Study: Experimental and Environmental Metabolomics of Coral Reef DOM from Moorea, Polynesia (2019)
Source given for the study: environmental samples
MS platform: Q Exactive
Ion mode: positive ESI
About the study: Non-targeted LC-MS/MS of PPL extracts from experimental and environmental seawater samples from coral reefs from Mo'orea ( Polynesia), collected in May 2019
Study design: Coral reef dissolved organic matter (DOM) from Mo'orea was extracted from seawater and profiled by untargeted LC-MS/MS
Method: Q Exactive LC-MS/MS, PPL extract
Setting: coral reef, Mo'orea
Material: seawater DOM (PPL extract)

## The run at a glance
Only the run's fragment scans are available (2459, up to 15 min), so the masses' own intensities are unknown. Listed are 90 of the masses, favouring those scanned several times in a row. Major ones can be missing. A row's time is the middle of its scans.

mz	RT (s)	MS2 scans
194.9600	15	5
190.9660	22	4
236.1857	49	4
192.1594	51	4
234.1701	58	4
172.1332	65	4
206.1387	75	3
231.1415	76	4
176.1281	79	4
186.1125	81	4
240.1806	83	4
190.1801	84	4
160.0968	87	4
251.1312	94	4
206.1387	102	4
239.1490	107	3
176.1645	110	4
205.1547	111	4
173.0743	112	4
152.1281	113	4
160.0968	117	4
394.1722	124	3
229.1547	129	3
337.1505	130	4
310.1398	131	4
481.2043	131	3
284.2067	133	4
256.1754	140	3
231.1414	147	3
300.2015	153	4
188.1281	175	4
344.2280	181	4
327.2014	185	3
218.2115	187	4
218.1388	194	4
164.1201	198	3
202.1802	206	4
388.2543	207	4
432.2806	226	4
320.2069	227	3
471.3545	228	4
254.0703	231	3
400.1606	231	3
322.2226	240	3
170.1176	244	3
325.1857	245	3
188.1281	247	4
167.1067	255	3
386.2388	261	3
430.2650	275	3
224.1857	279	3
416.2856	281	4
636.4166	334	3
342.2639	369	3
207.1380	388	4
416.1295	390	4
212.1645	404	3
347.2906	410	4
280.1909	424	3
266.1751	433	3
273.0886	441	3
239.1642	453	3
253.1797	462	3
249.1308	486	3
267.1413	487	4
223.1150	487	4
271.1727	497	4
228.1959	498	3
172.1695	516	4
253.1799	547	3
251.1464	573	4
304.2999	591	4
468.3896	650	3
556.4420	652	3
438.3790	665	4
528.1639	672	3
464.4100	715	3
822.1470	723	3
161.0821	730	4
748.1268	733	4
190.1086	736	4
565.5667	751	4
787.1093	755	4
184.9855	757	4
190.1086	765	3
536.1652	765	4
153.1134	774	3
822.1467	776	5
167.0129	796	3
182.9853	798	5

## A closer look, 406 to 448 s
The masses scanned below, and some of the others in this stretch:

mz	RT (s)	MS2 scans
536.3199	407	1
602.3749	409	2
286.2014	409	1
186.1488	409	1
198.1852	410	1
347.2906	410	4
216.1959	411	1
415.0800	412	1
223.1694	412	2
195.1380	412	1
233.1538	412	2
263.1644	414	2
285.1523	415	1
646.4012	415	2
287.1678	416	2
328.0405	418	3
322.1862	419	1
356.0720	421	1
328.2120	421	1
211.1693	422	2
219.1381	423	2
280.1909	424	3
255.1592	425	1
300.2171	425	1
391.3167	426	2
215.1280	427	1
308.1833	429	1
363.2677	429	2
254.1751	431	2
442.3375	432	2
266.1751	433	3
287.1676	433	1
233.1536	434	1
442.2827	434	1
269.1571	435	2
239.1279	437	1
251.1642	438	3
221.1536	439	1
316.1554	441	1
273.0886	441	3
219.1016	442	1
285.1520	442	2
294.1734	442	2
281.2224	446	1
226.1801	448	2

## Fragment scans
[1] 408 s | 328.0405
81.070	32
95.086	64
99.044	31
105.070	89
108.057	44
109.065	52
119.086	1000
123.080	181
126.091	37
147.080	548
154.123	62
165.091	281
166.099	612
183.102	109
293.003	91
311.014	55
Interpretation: Fragments with one fitting formula: 123.080 C8H11O+, 119.086 C9H11+, 109.065 C7H9O+, 105.070 C8H9+, 95.086 C7H11+. Ranked ion formulas (unconfirmed): C14H15ClNO4S+ 0.44. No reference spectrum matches.

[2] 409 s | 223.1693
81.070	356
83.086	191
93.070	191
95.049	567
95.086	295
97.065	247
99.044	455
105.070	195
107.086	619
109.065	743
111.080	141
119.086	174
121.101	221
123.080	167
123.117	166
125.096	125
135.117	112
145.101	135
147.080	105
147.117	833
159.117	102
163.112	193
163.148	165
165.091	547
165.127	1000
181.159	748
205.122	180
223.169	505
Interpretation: Ion C14H23O2+, likely [M+H]+ of C14H22O2; structure open.
Assigned peaks:
  81.070 C6H9+ loss of C8H14O2
  83.086 C6H11+ loss of C8H12O2
  93.070 C7H9+ loss of C7H14O2
  95.049 C6H7O+ loss of C8H16O
  95.086 C7H11+ loss of C7H12O2
  97.065 C6H9O+ loss of C8H14O
  99.044 C5H7O2+ loss of C9H16
  105.070 C8H9+ loss of C6H14O2
  107.086 C8H11+ loss of C6H12O2
  109.065 C7H9O+ loss of C7H14O
  111.080 C7H11O+ loss of C7H12O
  119.086 C9H11+ loss of C5H12O2
  121.101 C9H13+ loss of C5H10O2
  123.080 C8H11O+ loss of C6H12O
  123.117 C9H15+ loss of C5H8O2
  125.096 C8H13O+ loss of C6H10O
  135.117 C10H15+ loss of C4H8O2
  145.101 C11H13+
  147.117 C11H15+ loss of C3H8O2
  159.117 C12H15+
  163.112 C11H15O+ loss of C3H8O
  163.148 C12H19+ loss of C2H4O2
  165.091 C10H13O2+ loss of C4H10
  165.127 C11H17O+ loss of C3H6O
  181.159 C12H21O+ loss of C2H2O
  223.169 C14H23O2+ (precursor)

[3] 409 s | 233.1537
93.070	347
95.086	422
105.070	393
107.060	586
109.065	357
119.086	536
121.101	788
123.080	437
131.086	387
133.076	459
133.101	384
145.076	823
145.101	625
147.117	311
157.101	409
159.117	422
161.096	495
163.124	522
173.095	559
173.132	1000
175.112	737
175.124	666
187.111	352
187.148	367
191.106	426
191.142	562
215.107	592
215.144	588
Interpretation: Ion formula C15H21O2+; adduct and structure open.
Assigned peaks:
  93.070 C7H9+ loss of C8H12O2
  95.086 C7H11+ loss of C8H10O2
  105.070 C8H9+ loss of C7H12O2
  109.065 C7H9O+ loss of C8H12O
  119.086 C9H11+ loss of C6H10O2
  121.101 C9H13+ loss of C6H8O2
  123.080 C8H11O+ loss of C7H10O
  131.086 C10H11+ loss of C5H10O2
  133.101 C10H13+ loss of C5H8O2
  145.101 C11H13+ loss of C4H8O2
  147.117 C11H15+ loss of C4H6O2
  157.101 C12H13+ loss of C3H8O2
  159.117 C12H15+ loss of C3H6O2
  161.096 C11H13O+ loss of C4H8O
  173.095 C12H13O+ loss of C3H8O
  173.132 C13H17+ loss of C2H4O2
  175.112 C12H15O+ loss of C3H6O
  187.111 C13H15O+ loss of C2H6O
  187.148 C14H19+ loss of CH2O2

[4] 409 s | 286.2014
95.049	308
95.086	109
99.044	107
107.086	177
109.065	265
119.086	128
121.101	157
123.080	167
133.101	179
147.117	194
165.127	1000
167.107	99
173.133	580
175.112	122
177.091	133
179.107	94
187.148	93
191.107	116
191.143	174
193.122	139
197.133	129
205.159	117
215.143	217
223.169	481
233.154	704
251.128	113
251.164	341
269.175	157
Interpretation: Ion formula C15H28NO4+; adduct and structure open.
Assigned peaks:
  95.049 C6H7O+ loss of C9H21NO3
  95.086 C7H11+ loss of C8H17NO4
  99.044 C5H7O2+ loss of C10H21NO2
  107.086 C8H11+ loss of C7H17NO4
  109.065 C7H9O+ loss of C8H19NO3
  119.086 C9H11+
  121.101 C9H13+ loss of C6H15NO4
  123.080 C8H11O+ loss of C7H17NO3
  133.101 C10H13+
  147.117 C11H15+
  165.127 C11H17O+ loss of C4H11NO3
  167.107 C10H15O2+ loss of C5H13NO2
  173.133 C13H17+
  175.112 C12H15O+
  187.148 C14H19+
  191.107 C12H15O2+
  191.143 C13H19O+
  193.122 C12H17O2+
  197.133 C15H17+
  205.159 C14H21O+
  215.143 C15H19O+
  223.169 C14H23O2+ loss of CH5NO2
  233.154 C15H21O2+ loss of 2 H2O + NH3
  251.164 C15H23O3+ loss of H2O + NH3
  269.175 C15H25O4+ loss of NH3

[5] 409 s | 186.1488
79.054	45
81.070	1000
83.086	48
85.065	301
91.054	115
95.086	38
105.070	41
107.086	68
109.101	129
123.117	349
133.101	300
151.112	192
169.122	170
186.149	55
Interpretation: Ion formula C10H20NO2+; adduct and structure open.
Assigned peaks:
  79.054 C6H7+
  81.070 C6H9+ loss of C4H11NO2
  83.086 C6H11+ loss of C4H9NO2
  85.065 C5H9O+ loss of C5H11NO
  91.054 C7H7+
  105.070 C8H9+
  107.086 C8H11+
  109.101 C8H13+ loss of C2H7NO2
  123.117 C9H15+ loss of CH5NO2
  133.101 C10H13+ loss of 2 H2O + NH3
  151.112 C10H15O+ loss of H2O + NH3
  169.122 C10H17O2+ loss of NH3
  186.149 C10H20NO2+ (precursor)

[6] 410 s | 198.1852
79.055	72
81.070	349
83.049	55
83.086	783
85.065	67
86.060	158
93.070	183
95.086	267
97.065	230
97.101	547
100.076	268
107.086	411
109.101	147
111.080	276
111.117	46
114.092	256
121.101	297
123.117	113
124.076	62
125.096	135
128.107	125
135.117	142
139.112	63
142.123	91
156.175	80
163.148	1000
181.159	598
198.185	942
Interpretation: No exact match. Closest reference: 3-hydroxylauric acid, CCCCCCCCCC(O)CC(=O)O ([M+H-H2O]+ 199.1693), shifted by -0.9840 (+HN -O). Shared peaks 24, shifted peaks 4. Ion formula C12H24NO+. Likely change: O replaced by NH (such as acid to amide).
Assigned peaks:
  79.055 C6H7+
  81.070 C6H9+ loss of C6H15NO
  83.049 C5H7O+ loss of C7H17N
  83.086 C6H11+ loss of C6H13NO
  85.065 C5H9O+ loss of C7H15N
  86.060 C4H8NO+ loss of C8H16
  93.070 C7H9+
  95.086 C7H11+ loss of C5H13NO
  97.065 C6H9O+ loss of C6H15N
  97.101 C7H13+ loss of C5H11NO
  100.076 C5H10NO+ loss of C7H14
  107.086 C8H11+
  109.101 C8H13+ loss of C4H11NO
  111.080 C7H11O+ loss of C5H13N
  111.117 C8H15+ loss of C4H9NO
  114.092 C6H12NO+ loss of C6H12
  121.101 C9H13+
  123.117 C9H15+ loss of C3H9NO
  125.096 C8H13O+ loss of C4H11N
  128.107 C7H14NO+ loss of C5H10
  135.117 C10H15+
  139.112 C9H15O+ loss of C3H9N
  142.123 C8H16NO+ loss of C4H8
  163.148 C12H19+ loss of H2O + NH3
  181.159 C12H21O+ loss of NH3
  198.185 C12H24NO+ (precursor)

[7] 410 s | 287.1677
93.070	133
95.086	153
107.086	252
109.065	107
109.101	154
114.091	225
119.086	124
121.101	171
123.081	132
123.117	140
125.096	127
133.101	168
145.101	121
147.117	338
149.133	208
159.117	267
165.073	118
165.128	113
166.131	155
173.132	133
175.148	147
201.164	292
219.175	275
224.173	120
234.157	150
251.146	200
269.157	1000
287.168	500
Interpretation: Ion formula C15H27O3S+; adduct and structure open.
Assigned peaks:
  93.070 C7H9+ loss of C8H18O3S
  95.086 C7H11+ loss of C8H16O3S
  107.086 C8H11+ loss of C7H16O3S
  109.065 C7H9O+ loss of C8H18O2S
  109.101 C8H13+ loss of C7H14O3S
  119.086 C9H11+
  121.101 C9H13+ loss of C6H14O3S
  123.081 C8H11O+ loss of C7H16O2S
  123.117 C9H15+ loss of C6H12O3S
  125.096 C8H13O+ loss of C7H14O2S
  133.101 C10H13+
  145.101 C11H13+
  147.117 C11H15+
  149.133 C11H17+ loss of C4H10O3S
  159.117 C12H15+
  165.128 C11H17O+ loss of C4H10O2S
  173.132 C13H17+
  175.148 C13H19+
  201.164 C15H21+
  219.175 C15H23O+
  251.146 C15H23OS+ loss of 2 H2O
  269.157 C15H25O2S+ loss of H2O
  287.168 C15H27O3S+ (precursor)

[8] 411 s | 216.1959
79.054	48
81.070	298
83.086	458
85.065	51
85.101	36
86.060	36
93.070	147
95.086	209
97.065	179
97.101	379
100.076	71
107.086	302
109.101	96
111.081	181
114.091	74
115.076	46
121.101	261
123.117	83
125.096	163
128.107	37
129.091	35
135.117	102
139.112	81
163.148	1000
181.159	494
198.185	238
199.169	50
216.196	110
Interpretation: Ion formula C12H26NO2+; adduct and structure open.
Assigned peaks:
  79.054 C6H7+
  81.070 C6H9+
  83.086 C6H11+ loss of C6H15NO2
  85.065 C5H9O+ loss of C7H17NO
  93.070 C7H9+
  95.086 C7H11+
  97.065 C6H9O+
  97.101 C7H13+ loss of C5H13NO2
  100.076 C5H10NO+ loss of C7H16O
  107.086 C8H11+
  109.101 C8H13+
  111.081 C7H11O+
  114.091 C6H12NO+ loss of C6H14O
  115.076 C6H11O2+ loss of C6H15N
  121.101 C9H13+
  123.117 C9H15+
  135.117 C10H15+
  139.112 C9H15O+
  163.148 C12H19+ loss of 2 H2O + NH3
  181.159 C12H21O+ loss of H2O + NH3
  198.185 C12H24NO+ loss of H2O
  199.169 C12H23O2+ loss of NH3
  216.196 C12H26NO2+ (precursor)

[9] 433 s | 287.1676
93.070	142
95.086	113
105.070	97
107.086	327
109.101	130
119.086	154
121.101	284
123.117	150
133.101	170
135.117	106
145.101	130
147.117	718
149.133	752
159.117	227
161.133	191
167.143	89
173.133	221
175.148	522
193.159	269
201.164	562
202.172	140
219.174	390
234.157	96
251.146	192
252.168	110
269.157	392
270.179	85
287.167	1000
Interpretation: Ion formula probably C15H27O3S+. This ion alone may not settle the call.
Assigned peaks:
  93.070 C7H9+ loss of C8H18O3S
  95.086 C7H11+ loss of C8H16O3S
  105.070 C8H9+
  107.086 C8H11+ loss of C7H16O3S
  109.101 C8H13+ loss of C7H14O3S
  119.086 C9H11+
  121.101 C9H13+ loss of C6H14O3S
  123.117 C9H15+ loss of C6H12O3S
  133.101 C10H13+
  135.117 C10H15+ loss of C5H12O3S
  145.101 C11H13+
  147.117 C11H15+
  149.133 C11H17+ loss of C4H10O3S
  159.117 C12H15+
  161.133 C12H17+
  167.143 C11H19O+ loss of C4H8O2S
  173.133 C13H17+
  175.148 C13H19+
  193.159 C13H21O+ loss of C2H6O2S
  201.164 C15H21+
  202.172 C15H22+•
  219.174 C15H23O+
  251.146 C15H23OS+ loss of 2 H2O
  269.157 C15H25O2S+ loss of H2O
  287.167 C15H27O3S+ (precursor)

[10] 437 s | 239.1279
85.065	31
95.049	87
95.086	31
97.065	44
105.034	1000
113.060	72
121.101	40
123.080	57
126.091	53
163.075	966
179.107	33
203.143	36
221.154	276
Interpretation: Ion C13H19O4+, likely [M+H]+ of C13H18O4; structure open.
Assigned peaks:
  95.049 C6H7O+ loss of C7H12O3
  97.065 C6H9O+ loss of C7H10O3
  105.034 C7H5O+ loss of C6H14O3
  113.060 C6H9O2+ loss of C7H10O2
  123.080 C8H11O+ loss of C5H8O3
  163.075 C10H11O2+ loss of C3H8O2

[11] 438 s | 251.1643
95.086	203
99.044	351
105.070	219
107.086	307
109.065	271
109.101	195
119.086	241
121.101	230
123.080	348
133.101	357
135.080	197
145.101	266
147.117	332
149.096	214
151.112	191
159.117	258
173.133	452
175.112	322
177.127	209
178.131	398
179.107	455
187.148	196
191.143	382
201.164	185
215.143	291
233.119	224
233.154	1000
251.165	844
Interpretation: Ion C15H23O3+, likely [M+H]+ of C15H22O3; structure open.
Assigned peaks:
  95.086 C7H11+ loss of C8H12O3
  99.044 C5H7O2+ loss of C10H16O
  105.070 C8H9+ loss of C7H14O3
  107.086 C8H11+ loss of C7H12O3
  109.065 C7H9O+ loss of C8H14O2
  109.101 C8H13+ loss of C7H10O3
  119.086 C9H11+ loss of C6H12O3
  121.101 C9H13+ loss of C6H10O3
  123.080 C8H11O+ loss of C7H12O2
  133.101 C10H13+ loss of C5H10O3
  135.080 C9H11O+ loss of C6H12O2
  145.101 C11H13+ loss of C4H10O3
  147.117 C11H15+ loss of C4H8O3
  149.096 C10H13O+ loss of C5H10O2
  151.112 C10H15O+ loss of C5H8O2
  159.117 C12H15+ loss of C3H8O3
  173.133 C13H17+ loss of C2H6O3
  175.112 C12H15O+ loss of C3H8O2
  177.127 C12H17O+ loss of C3H6O2
  179.107 C11H15O2+ loss of C4H8O
  187.148 C14H19+ loss of CH2O2 + H2O
  191.143 C13H19O+ loss of C2H4O2
  215.143 C15H19O+ loss of 2 H2O
  233.154 C15H21O2+ loss of H2O
  251.165 C15H23O3+ (precursor)

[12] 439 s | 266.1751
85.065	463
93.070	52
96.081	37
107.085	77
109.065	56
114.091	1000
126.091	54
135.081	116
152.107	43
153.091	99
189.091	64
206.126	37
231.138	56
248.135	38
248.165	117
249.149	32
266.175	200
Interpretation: Ion formula C15H24NO3+; adduct and structure open.
Assigned peaks:
  85.065 C5H9O+ loss of C10H15NO2
  93.070 C7H9+ loss of C8H15NO3
  107.085 C8H11+ loss of C7H13NO3
  109.065 C7H9O+ loss of C8H15NO2
  114.091 C6H12NO+ loss of C9H12O2
  126.091 C7H12NO+ loss of C8H12O2
  135.081 C9H11O+ loss of C6H13NO2
  152.107 C9H14NO+ loss of C6H10O2
  153.091 C9H13O2+ loss of C6H11NO
  189.091 C12H13O2+
  231.138 C15H19O2+ loss of H2O + NH3
  248.165 C15H22NO2+ loss of H2O
  266.175 C15H24NO3+ (precursor)

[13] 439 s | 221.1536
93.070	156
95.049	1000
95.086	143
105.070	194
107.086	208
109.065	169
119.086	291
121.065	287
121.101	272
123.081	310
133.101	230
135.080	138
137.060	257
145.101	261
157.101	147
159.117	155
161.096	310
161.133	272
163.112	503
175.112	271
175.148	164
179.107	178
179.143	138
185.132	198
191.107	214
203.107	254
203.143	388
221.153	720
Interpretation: Ion formula C14H21O2+; adduct and structure open.
Assigned peaks:
  93.070 C7H9+ loss of C7H12O2
  95.049 C6H7O+ loss of C8H14O
  95.086 C7H11+ loss of C7H10O2
  105.070 C8H9+ loss of C6H12O2
  107.086 C8H11+ loss of C6H10O2
  109.065 C7H9O+ loss of C7H12O
  119.086 C9H11+ loss of C5H10O2
  121.065 C8H9O+ loss of C6H12O
  121.101 C9H13+ loss of C5H8O2
  123.081 C8H11O+ loss of C6H10O
  133.101 C10H13+ loss of C4H8O2
  135.080 C9H11O+ loss of C5H10O
  137.060 C8H9O2+ loss of C6H12
  145.101 C11H13+ loss of C3H8O2
  157.101 C12H13+
  159.117 C12H15+ loss of C2H6O2
  161.096 C11H13O+ loss of C3H8O
  161.133 C12H17+ loss of C2H4O2
  163.112 C11H15O+ loss of C3H6O
  175.112 C12H15O+ loss of C2H6O
  175.148 C13H19+ loss of CH2O2
  179.107 C11H15O2+ loss of C3H6
  179.143 C12H19O+ loss of C2H2O
  185.132 C14H17+ loss of 2 H2O
  191.107 C12H15O2+ loss of C2H6
  203.143 C14H19O+ loss of H2O
  221.153 C14H21O2+ (precursor)

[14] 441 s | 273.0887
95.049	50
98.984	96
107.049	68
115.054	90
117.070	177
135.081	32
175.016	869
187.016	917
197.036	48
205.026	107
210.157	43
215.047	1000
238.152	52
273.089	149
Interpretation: Ion formula C14H18KO3+; adduct and structure open. This ion alone may not settle the call.
Assigned peaks:
  95.049 C6H7O+ loss of C8H11KO2
  98.984 C2H4KO2+ loss of C12H14O
  107.049 C7H7O+ loss of C7H11KO2
  115.054 C9H7+ loss of C5H11KO3
  117.070 C9H9+ loss of C5H9KO3
  175.016 C8H8KO2+ loss of C6H10O
  187.016 C9H8KO2+ loss of C5H10O
  197.036 C11H10KO+ loss of C3H8O2
  205.026 C9H10KO3+ loss of C5H8
  215.047 C11H12KO2+ loss of C3H6O
  273.089 C14H18KO3+ (precursor)

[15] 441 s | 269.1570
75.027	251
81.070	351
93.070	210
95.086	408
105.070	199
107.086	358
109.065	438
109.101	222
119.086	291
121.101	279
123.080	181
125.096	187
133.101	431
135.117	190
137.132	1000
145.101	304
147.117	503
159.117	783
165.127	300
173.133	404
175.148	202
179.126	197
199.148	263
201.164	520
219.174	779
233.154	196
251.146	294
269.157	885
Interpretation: Ion formula C15H25O2S+; adduct and structure open.
Assigned peaks:
  75.027 C3H7S+ loss of C12H18O2
  81.070 C6H9+ loss of C9H16O2S
  93.070 C7H9+ loss of C8H16O2S
  95.086 C7H11+ loss of C8H14O2S
  105.070 C8H9+ loss of C7H16O2S
  107.086 C8H11+ loss of C7H14O2S
  109.065 C7H9O+ loss of C8H16OS
  109.101 C8H13+ loss of C7H12O2S
  119.086 C9H11+ loss of C6H14O2S
  121.101 C9H13+ loss of C6H12O2S
  123.080 C8H11O+ loss of C7H14OS
  125.096 C8H13O+ loss of C7H12OS
  133.101 C10H13+ loss of C5H12O2S
  135.117 C10H15+ loss of C5H10O2S
  137.132 C10H17+ loss of C5H8O2S
  145.101 C11H13+
  147.117 C11H15+ loss of C4H10O2S
  159.117 C12H15+
  165.127 C11H17O+ loss of C4H8OS
  173.133 C13H17+
  175.148 C13H19+ loss of C2H6O2S
  199.148 C15H19+
  201.164 C15H21+
  219.174 C15H23O+ loss of H2OS
  233.154 C15H21O2+
  251.146 C15H23OS+ loss of H2O
  269.157 C15H25O2S+ (precursor)

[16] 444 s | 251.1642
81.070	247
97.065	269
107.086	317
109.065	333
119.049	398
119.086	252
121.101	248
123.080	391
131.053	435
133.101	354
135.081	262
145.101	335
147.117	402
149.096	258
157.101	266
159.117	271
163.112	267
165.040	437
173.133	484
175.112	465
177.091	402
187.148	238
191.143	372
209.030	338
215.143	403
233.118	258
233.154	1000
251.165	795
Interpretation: Ion C15H23O3+, likely [M+H]+ of C15H22O3; structure open.
Assigned peaks:
  81.070 C6H9+ loss of C9H14O3
  97.065 C6H9O+ loss of C9H14O2
  107.086 C8H11+ loss of C7H12O3
  109.065 C7H9O+ loss of C8H14O2
  119.049 C8H7O+ loss of C7H16O2
  119.086 C9H11+ loss of C6H12O3
  121.101 C9H13+ loss of C6H10O3
  123.080 C8H11O+ loss of C7H12O2
  133.101 C10H13+ loss of C5H10O3
  135.081 C9H11O+ loss of C6H12O2
  145.101 C11H13+ loss of C4H10O3
  147.117 C11H15+ loss of C4H8O3
  149.096 C10H13O+ loss of C5H10O2
  157.101 C12H13+
  159.117 C12H15+ loss of C3H8O3
  163.112 C11H15O+ loss of C4H8O2
  173.133 C13H17+ loss of C2H6O3
  175.112 C12H15O+ loss of C3H8O2
  177.091 C11H13O2+ loss of C4H10O
  187.148 C14H19+ loss of CH2O2 + H2O
  191.143 C13H19O+ loss of C2H4O2
  215.143 C15H19O+ loss of 2 H2O
  233.154 C15H21O2+ loss of H2O
  251.165 C15H23O3+ (precursor)

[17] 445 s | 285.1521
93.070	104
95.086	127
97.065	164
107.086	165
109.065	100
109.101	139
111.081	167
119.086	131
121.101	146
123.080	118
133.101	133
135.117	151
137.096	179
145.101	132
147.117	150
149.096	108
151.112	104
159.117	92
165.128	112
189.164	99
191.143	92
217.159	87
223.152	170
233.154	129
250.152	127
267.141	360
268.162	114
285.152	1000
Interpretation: Ion formula C15H25O3S+; adduct and structure open.
Assigned peaks:
  93.070 C7H9+ loss of C8H16O3S
  95.086 C7H11+ loss of C8H14O3S
  97.065 C6H9O+ loss of C9H16O2S
  107.086 C8H11+ loss of C7H14O3S
  109.065 C7H9O+ loss of C8H16O2S
  109.101 C8H13+ loss of C7H12O3S
  111.081 C7H11O+ loss of C8H14O2S
  119.086 C9H11+ loss of C6H14O3S
  121.101 C9H13+ loss of C6H12O3S
  123.080 C8H11O+ loss of C7H14O2S
  133.101 C10H13+ loss of C5H12O3S
  135.117 C10H15+ loss of C5H10O3S
  137.096 C9H13O+ loss of C6H12O2S
  145.101 C11H13+
  147.117 C11H15+ loss of C4H10O3S
  149.096 C10H13O+ loss of C5H12O2S
  151.112 C10H15O+ loss of C5H10O2S
  159.117 C12H15+
  165.128 C11H17O+ loss of C4H8O2S
  189.164 C14H21+ loss of CH4O3S
  191.143 C13H19O+ loss of C2H6O2S
  217.159 C15H21O+
  223.152 C14H23S+ loss of CH2O3
  233.154 C15H21O2+
  267.141 C15H23O2S+ loss of H2O
  285.152 C15H25O3S+ (precursor)

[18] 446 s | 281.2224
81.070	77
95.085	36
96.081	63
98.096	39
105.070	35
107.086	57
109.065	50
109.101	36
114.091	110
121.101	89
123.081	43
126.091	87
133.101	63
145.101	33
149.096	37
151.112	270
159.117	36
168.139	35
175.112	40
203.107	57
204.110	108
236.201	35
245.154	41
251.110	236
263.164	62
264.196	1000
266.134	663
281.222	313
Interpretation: Ion formula probably C16H29N2O2+.
Assigned peaks:
  81.070 C6H9+
  96.081 C6H10N+ loss of C10H19NO2
  107.086 C8H11+ loss of C8H18N2O2
  109.065 C7H9O+ loss of C9H20N2O
  114.091 C6H12NO+ loss of C10H17NO
  121.101 C9H13+ loss of C7H16N2O2
  123.081 C8H11O+ loss of C8H18N2O
  126.091 C7H12NO+ loss of C9H17NO
  133.101 C10H13+ loss of C6H16N2O2
  151.112 C10H15O+ loss of C6H14N2O
  264.196 C16H26NO2+ loss of NH3
  281.222 C16H29N2O2+ (precursor)

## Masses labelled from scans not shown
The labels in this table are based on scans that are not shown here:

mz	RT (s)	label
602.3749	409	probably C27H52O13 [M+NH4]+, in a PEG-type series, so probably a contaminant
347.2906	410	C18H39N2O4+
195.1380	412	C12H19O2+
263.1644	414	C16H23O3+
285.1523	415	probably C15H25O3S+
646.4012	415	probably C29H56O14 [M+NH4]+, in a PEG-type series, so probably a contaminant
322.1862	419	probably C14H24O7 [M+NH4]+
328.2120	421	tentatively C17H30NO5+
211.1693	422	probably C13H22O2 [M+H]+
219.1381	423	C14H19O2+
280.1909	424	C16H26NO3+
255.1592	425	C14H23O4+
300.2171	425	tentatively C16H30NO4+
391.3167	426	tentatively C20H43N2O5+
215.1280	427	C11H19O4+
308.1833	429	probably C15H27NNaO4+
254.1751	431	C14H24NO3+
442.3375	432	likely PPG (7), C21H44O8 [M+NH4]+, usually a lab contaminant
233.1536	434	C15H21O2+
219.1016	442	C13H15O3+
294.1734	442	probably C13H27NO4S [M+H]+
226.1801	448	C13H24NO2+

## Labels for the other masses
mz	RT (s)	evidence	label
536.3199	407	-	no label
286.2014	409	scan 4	C15H28NO4+
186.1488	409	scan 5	C10H20NO2+
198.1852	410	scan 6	C12H24NO+
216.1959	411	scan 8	C12H26NO2+
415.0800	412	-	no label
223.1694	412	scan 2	probably C14H22O2 [M+H]+
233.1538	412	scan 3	C15H21O2+
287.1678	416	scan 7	C15H27O3S+
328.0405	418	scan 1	no label
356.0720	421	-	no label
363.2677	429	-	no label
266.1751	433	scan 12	C15H24NO3+
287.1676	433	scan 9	tentatively C15H27O3S+
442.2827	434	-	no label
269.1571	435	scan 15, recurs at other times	C15H25O2S+ (perhaps background, or a peak's tail)
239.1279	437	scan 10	probably C13H18O4 [M+H]+
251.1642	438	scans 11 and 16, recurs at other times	probably C15H22O3 [M+H]+ (perhaps background, or a peak's tail)
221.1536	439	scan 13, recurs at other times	C14H21O2+ (perhaps background, or a peak's tail)
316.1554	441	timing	probably [M+Na]+ of the molecule that gives 294.1734 (C13H27NO4S)
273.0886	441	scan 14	probably C14H18KO3+
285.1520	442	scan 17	C15H25O3S+
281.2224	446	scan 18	tentatively C16H29N2O2+

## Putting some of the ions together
- At 442 s, 2 masses probably come from one molecule, C13H27NO4S: 294.1734 [M+H]+ and 316.1554 [M+Na]+.